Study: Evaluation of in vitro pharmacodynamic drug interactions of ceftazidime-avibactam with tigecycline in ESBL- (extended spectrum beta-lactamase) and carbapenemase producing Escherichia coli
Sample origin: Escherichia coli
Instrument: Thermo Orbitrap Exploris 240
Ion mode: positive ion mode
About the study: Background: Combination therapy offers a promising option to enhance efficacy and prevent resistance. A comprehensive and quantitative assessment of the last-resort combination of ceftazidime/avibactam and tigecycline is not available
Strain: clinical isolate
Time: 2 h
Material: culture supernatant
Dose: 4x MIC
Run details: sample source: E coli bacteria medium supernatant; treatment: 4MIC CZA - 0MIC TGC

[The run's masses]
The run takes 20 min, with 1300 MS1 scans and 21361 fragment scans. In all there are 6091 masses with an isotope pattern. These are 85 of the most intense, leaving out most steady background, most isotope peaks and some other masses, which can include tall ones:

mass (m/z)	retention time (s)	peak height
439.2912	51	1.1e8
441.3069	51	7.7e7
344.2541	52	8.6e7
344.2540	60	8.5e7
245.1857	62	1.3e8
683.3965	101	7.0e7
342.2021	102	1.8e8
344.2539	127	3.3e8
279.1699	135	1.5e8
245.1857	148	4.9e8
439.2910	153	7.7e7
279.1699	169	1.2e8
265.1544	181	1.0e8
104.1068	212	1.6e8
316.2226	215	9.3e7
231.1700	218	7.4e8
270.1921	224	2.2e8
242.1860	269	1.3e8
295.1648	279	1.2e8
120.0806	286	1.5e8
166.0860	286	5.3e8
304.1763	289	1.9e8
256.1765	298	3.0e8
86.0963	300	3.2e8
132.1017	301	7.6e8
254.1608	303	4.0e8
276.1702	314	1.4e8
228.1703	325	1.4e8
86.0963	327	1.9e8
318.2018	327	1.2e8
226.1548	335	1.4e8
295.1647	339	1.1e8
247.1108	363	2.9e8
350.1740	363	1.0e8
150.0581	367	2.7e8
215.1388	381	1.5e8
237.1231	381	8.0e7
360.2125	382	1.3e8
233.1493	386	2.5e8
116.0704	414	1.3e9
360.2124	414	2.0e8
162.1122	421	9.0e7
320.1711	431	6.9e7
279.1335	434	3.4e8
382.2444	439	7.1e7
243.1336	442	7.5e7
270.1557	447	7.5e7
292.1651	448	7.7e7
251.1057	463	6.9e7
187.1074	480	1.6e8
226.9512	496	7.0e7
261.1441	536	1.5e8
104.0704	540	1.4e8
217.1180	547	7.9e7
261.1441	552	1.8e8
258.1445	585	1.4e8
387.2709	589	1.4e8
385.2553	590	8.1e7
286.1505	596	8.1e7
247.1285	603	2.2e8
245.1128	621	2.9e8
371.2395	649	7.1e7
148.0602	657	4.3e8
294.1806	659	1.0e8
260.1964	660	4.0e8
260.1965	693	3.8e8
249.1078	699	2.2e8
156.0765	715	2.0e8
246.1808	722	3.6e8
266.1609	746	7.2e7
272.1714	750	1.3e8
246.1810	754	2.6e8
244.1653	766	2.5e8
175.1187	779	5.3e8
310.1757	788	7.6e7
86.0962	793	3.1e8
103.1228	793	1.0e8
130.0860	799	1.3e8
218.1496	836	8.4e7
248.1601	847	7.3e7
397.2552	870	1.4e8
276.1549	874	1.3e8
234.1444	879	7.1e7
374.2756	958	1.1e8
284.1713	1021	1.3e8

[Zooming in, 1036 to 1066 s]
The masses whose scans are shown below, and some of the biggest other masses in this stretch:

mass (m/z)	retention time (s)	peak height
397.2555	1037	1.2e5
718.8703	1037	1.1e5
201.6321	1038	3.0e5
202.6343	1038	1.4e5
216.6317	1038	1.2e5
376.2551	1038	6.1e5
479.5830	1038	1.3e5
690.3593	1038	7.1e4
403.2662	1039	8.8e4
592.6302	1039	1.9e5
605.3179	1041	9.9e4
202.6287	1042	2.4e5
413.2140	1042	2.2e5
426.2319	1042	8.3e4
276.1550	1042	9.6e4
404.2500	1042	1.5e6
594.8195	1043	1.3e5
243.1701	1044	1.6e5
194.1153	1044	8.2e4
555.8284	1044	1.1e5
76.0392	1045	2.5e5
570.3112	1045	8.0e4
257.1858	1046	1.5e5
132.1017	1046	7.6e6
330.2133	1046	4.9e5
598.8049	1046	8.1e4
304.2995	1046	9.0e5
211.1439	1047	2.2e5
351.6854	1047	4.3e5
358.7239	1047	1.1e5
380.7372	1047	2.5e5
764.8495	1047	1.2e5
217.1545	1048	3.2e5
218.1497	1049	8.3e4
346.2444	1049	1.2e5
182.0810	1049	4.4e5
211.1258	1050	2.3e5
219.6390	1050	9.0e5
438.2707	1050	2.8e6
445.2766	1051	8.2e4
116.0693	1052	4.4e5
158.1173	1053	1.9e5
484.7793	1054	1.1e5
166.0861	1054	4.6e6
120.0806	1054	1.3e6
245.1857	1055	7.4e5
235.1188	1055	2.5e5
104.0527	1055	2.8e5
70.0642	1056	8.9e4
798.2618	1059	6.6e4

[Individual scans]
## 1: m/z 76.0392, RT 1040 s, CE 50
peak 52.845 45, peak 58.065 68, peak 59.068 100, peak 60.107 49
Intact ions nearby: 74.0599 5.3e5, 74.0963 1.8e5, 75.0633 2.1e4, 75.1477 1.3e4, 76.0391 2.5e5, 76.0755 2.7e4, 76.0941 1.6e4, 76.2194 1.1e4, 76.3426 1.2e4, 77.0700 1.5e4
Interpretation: Ion formula probably C2H6NO2+. Much of the strong signal is not assigned to this ion.

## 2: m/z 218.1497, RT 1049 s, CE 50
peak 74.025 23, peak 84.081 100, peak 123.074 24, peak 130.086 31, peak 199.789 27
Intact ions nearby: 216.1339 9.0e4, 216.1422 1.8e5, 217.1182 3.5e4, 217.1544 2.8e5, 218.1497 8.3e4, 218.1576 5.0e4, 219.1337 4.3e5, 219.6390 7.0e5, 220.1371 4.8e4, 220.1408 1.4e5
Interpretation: Ion formula probably C9H20N3O3+. Confidence 0.79. Class: Carboxylic acids and derivatives.
Fragment ions: 84.081 = C5H10N+; 130.086 = C6H12NO2+

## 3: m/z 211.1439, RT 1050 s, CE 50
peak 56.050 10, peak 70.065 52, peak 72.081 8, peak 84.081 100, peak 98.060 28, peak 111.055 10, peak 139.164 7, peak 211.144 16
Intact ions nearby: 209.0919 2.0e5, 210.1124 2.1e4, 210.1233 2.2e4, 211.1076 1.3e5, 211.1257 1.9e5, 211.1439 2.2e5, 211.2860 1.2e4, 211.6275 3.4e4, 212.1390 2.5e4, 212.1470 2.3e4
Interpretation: C11H19N2O2+; most likely C11H18N2O2 as [M+H]+. No structure assigned. Confidence 0.88. The spectrum may be mixed.
Chance of each structure for C11H18N2O2 [M+H]+: Cyclo(proline-leucine), CC(C)CC1NC(=O)C2CCCN2C1=O (25%); CC(C)C1C(=O)N2CCCC2C(=O)N1C (5%); COC1=NC(C(C)C)C(=O)N2CCCC12 (in silico) (3%); other (67%)
Fragment ions: 56.050 = C3H6N+; 70.065 = C4H8N+; 72.081 = C4H10N+; 84.081 = C5H10N+; 98.060 = C5H8NO+; 111.055 = C5H7N2O+; 211.144 = C11H19N2O2+ (precursor)

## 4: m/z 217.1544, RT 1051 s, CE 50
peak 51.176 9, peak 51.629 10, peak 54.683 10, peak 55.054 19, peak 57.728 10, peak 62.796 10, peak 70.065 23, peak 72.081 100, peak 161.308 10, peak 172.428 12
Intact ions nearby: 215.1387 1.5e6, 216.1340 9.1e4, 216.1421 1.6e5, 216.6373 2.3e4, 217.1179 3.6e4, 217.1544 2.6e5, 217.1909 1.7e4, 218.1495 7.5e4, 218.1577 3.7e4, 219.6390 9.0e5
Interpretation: C10H21N2O3+; most likely C10H20N2O3 as [M+H]+. No structure assigned. Confidence 0.97. Class: Carboxylic acids and derivatives.
Chance of each structure for C10H20N2O3 [M+H]+: Valylvaline, CC(C)C(N)C(=O)NC(C(=O)O)C(C)C (15%); other (85%)
Fragment ions: 55.054 = C4H7+; 70.065 = C4H8N+; 72.081 = C4H10N+

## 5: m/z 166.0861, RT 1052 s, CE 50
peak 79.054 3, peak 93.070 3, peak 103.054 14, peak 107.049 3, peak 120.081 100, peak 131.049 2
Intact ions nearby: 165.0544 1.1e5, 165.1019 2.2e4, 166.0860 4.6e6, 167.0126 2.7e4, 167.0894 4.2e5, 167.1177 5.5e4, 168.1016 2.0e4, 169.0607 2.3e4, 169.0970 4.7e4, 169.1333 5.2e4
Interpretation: Phenylalanine, C9H11NO2, [M+H]+, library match (level 2). SMILES NC(Cc1ccccc1)C(=O)O. Belongs to Carboxylic acids and derivatives.
Fragment ions: 79.054 = C6H7+; 93.070 = C7H9+; 103.054 = C8H7+; 107.049 = C7H7O+; 120.081 = C8H10N+; 131.049 = C9H7O+

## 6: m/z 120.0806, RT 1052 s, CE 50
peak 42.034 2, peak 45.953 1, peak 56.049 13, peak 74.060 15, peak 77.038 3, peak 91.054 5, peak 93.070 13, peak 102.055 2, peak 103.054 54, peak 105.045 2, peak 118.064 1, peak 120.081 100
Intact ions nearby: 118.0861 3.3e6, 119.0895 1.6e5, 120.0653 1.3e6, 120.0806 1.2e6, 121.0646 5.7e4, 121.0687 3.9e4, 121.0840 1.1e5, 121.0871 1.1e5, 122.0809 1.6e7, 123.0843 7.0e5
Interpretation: Ion formula C8H10N+; adduct and structure open. May be an in-source fragment. Confidence 1.00.
Fragment ions: 42.034 = C2H4N+; 56.049 = C3H6N+; 77.038 = C6H5+; 91.054 = C7H7+; 93.070 = C7H9+; 103.054 = C8H7+; 120.081 = C8H10N+ (precursor)

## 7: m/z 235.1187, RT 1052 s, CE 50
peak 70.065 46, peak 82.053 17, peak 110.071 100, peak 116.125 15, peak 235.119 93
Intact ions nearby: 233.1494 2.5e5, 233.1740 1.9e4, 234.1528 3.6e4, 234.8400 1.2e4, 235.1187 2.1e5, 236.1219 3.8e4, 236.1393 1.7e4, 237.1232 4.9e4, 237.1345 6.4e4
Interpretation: [M+H]+ of C11H14N4O2: Cyclo(his-pro), O=C1C(Cc2cnc[nH]2)N=C(O)C2CCCN12. Confidence 0.96. Class: Carboxylic acids and derivatives.
Chance of each structure for C11H14N4O2 [M+H]+: Cyclo(his-pro), O=C1C(Cc2cnc[nH]2)N=C(O)C2CCCN12 (96%); other (4%)
Fragment ions: 70.065 = C4H8N+ pyrrolinium (proline/pyrrolidine immonium); 110.071 = C5H8N3+ histidine immonium; 235.119 = C11H15N4O2+ (precursor)

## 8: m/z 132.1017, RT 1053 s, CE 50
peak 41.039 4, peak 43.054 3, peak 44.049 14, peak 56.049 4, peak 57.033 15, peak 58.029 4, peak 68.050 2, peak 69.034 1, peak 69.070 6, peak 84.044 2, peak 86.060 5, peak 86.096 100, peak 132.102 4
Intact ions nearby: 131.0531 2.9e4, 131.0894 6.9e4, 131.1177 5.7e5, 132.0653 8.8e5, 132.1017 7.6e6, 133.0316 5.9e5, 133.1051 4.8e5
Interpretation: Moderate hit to Leucine, CC(C)CC(N)C(=O)O; C6H13NO2 as [M+H]+. The formula is firmer than the structure. Could also be Norleucine (CCCCC(N)C(=O)O). Class: Organic acids and derivatives / Carboxylic acids and derivatives.
Fragment ions: 41.039 = C3H5+; 43.054 = C3H7+; 44.049 = C2H6N+; 69.070 = C5H9+; 86.096 = C5H12N+; 132.102 = C6H14NO2+ (precursor)

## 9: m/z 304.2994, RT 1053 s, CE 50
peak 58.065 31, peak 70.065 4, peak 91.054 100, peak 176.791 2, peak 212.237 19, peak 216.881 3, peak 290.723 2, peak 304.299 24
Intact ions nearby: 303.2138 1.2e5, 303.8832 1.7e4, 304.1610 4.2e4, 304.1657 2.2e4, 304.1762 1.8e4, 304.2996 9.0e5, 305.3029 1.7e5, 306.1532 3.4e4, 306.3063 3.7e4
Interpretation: Ion formula C21H38N+; adduct and structure open. Confidence 1.00. Class: Benzene and substituted derivatives.
Fragment ions: 58.065 = C3H8N+; 70.065 = C4H8N+; 91.054 = C7H7+; 212.237 = C14H30N+; 304.299 = C21H38N+ (precursor)

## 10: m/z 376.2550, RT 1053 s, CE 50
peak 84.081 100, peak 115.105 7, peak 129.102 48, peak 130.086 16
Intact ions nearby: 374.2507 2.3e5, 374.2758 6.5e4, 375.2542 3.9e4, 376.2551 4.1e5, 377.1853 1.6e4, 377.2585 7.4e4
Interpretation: C16H34N5O5+; most likely C16H33N5O5 as [M+H]+. No structure assigned. Confidence 0.99. Class: Polypeptides.
Chance of each structure for C16H33N5O5 [M+H]+: lysylthreonyllysine, CC(O)C(NC(=O)C(N)CCCCN)C(=O)NC(CCCCN)C(=O)O (21%); threonyllysyllysine, CC(O)C(N)C(=O)NC(CCCCN)C(=O)NC(CCCCN)C(=O)O (6%); other (73%)
Fragment ions: 84.081 = C5H10N+; 129.102 = C6H13N2O+; 130.086 = C6H12NO2+

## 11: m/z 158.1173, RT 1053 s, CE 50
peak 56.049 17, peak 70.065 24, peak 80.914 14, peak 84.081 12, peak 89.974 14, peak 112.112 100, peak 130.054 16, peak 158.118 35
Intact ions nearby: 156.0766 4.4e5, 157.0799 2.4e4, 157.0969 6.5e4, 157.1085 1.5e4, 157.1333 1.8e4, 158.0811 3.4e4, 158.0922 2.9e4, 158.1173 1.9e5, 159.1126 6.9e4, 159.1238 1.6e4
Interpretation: C8H16NO2+; most likely C8H15NO2 as [M+H]+. No structure assigned. Confidence 0.91. Class: Carboxylic acids and derivatives.
Chance of each structure for C8H15NO2 [M+H]+: 1-methylazepane-2-carboxylic acid, CN1CCCCCC1C(=O)O (34%); other (66%)
Fragment ions: 56.049 = C3H6N+; 70.065 = C4H8N+; 84.081 = C5H10N+; 112.112 = C7H14N+; 158.118 = C8H16NO2+ (precursor)

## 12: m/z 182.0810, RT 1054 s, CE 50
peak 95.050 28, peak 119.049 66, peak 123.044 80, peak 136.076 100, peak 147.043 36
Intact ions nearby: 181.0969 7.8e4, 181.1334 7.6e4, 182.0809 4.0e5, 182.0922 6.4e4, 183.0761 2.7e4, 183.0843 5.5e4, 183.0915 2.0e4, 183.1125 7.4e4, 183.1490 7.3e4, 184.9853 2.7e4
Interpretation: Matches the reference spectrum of Tyrosine. Formula C9H11NO3, ion [M+H]+, structure NC(Cc1ccc(O)cc1)C(=O)O. No standard was run, so an isomer is possible. Class: Organic acids and derivatives > Carboxylic acids and derivatives.
Fragment ions: 95.050 = C6H7O+ (piece *c1ccc(O)cc1); 119.049 = C8H7O+; 123.044 = C7H7O2+; 136.076 = C8H10NO+ tyrosine immonium; 147.043 = C9H7O2+

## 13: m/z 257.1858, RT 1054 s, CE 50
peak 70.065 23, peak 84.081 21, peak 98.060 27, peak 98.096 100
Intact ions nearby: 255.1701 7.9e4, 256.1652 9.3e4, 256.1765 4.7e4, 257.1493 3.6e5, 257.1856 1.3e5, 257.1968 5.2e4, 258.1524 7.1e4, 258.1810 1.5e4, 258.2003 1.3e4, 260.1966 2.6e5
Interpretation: Ion formula C13H25N2O3+; adduct and structure open. Confidence 0.97.
Fragment ions: 70.065 = C4H8N+; 84.081 = C5H10N+; 98.060 = C5H8NO+; 98.096 = C6H12N+

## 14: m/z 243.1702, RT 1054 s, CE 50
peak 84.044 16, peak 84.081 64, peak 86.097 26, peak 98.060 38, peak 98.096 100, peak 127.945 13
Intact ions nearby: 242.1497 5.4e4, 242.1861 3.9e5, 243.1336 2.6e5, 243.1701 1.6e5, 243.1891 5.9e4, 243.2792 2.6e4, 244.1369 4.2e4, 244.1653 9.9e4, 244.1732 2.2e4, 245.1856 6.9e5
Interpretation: Ion formula C12H23N2O3+; adduct and structure open. Confidence 0.96.
Fragment ions: 84.044 = C4H6NO+; 84.081 = C5H10N+; 86.097 = C5H12N+; 98.060 = C5H8NO+; 98.096 = C6H12N+

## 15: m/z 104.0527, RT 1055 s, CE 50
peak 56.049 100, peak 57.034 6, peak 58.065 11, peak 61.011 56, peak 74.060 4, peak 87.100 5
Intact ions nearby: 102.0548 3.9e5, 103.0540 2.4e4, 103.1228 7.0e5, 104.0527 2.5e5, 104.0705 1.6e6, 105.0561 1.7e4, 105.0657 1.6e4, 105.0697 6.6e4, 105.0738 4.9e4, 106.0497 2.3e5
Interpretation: C4H10NS+; most likely C4H9NS as [M+H]+. No structure assigned. Confidence 0.93.
Chance of each structure for C4H9NS [M+H]+: CSCCC=N (in silico) (17%); 1-(methylsulfanylmethyl)aziridine, CSCN1CC1 (10%); N-(methylsulfanylmethyl)ethenamine, C=CNCSC (5%); other (68%)
Fragment ions: 56.049 = C3H6N+; 58.065 = C3H8N+; 61.011 = C2H5S+

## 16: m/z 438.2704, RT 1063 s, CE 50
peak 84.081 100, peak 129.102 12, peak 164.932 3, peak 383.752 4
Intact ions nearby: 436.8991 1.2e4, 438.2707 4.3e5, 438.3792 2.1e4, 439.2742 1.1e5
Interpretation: C21H36N5O5+; most likely C21H35N5O5 as [M+H]+. No structure assigned. Confidence 0.70.
Chance of each structure for C21H35N5O5 [M+H]+: Lysyl-tyrosyl-lysine acetate, NCCCCC(N)C(=O)NC(Cc1ccc(O)cc1)C(=O)NC(CCCCN)C(=O)O (47%); Lys-Lys-Tyr, NCCCCC(N)C(=O)NC(CCCCN)C(=O)NC(Cc1ccc(O)cc1)C(=O)O (6%); other (47%)
Fragment ions: 84.081 = C5H10N+; 129.102 = C6H13N2O+

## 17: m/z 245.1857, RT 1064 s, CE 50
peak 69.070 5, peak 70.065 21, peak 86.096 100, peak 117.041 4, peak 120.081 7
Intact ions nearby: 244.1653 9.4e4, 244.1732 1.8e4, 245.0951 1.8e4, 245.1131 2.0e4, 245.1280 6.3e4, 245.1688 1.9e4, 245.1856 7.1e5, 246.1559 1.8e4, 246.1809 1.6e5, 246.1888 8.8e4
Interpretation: Tentatively H-Leu-Ile-OH, CCC(C)C(NC(=O)C(N)CC(C)C)C(=O)O or a related isomer (C12H24N2O3, [M+H]+). Confidence 0.58. Class: Carboxylic acids and derivatives.
Fragment ions: 69.070 = C5H9+; 70.065 = C4H8N+; 86.096 = C5H12N+; 120.081 = C8H10N+

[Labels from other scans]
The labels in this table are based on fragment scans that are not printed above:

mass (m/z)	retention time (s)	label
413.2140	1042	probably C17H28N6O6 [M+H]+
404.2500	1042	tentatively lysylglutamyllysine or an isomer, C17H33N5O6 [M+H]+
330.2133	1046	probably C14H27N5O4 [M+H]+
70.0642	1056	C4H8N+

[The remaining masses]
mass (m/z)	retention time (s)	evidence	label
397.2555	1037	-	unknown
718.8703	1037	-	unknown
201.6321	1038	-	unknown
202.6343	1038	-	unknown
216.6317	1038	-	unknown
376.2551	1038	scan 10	probably C16H33N5O5 [M+H]+
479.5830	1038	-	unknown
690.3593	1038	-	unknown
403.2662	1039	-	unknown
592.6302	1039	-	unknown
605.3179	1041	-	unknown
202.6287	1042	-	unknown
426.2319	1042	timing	probably [M+Na]+ of the molecule that gives 404.2500 (tentatively lysylglutamyllysine or an isomer)
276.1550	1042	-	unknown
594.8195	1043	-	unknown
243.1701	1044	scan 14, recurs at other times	C12H23N2O3+ (perhaps background, or a peak's tail)
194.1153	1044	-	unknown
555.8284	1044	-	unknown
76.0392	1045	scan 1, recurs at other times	tentatively C2H6NO2+ (the spectrum may be mixed) (perhaps background, or a peak's tail)
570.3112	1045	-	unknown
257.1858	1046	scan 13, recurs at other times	C13H25N2O3+ (perhaps background, or a peak's tail)
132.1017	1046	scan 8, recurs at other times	tentatively Leucine or an isomer, C6H13NO2 [M+H]+ (perhaps background, or a peak's tail)
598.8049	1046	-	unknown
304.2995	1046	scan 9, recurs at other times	C21H38N+ (perhaps background, or a peak's tail)
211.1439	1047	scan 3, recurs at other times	probably C11H18N2O2 [M+H]+ (the spectrum may be mixed) (perhaps background, or a peak's tail)
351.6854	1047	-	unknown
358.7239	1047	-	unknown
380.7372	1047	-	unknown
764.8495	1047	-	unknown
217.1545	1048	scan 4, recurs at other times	probably C10H20N2O3 [M+H]+ (perhaps background, or a peak's tail)
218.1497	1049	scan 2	tentatively C9H20N3O3+
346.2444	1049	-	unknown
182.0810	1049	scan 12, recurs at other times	putatively Tyrosine, C9H11NO3 [M+H]+ (perhaps background, or a peak's tail)
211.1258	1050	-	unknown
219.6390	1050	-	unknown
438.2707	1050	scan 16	probably C21H35N5O5 [M+H]+
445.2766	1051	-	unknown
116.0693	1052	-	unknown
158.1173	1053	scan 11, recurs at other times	probably C8H15NO2 [M+H]+ (perhaps background, or a peak's tail)
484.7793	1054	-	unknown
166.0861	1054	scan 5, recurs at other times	putatively Phenylalanine, C9H11NO2 [M+H]+ (perhaps background, or a peak's tail)
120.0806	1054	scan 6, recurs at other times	C8H10N+ (perhaps background, or a peak's tail)
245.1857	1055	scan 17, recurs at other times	tentatively H-Leu-Ile-OH or an isomer, C12H24N2O3 [M+H]+ (perhaps background, or a peak's tail)
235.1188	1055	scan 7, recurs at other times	Cyclo(his-pro), C11H14N4O2 [M+H]+ (perhaps background, or a peak's tail)
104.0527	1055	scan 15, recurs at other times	probably C4H9NS [M+H]+ (perhaps background, or a peak's tail)
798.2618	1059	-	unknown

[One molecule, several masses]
- At 1042 s, 2 masses probably come from one molecule, tentatively lysylglutamyllysine or an isomer (C17H33N5O6): 404.2500 [M+H]+ and 426.2319 [M+Na]+.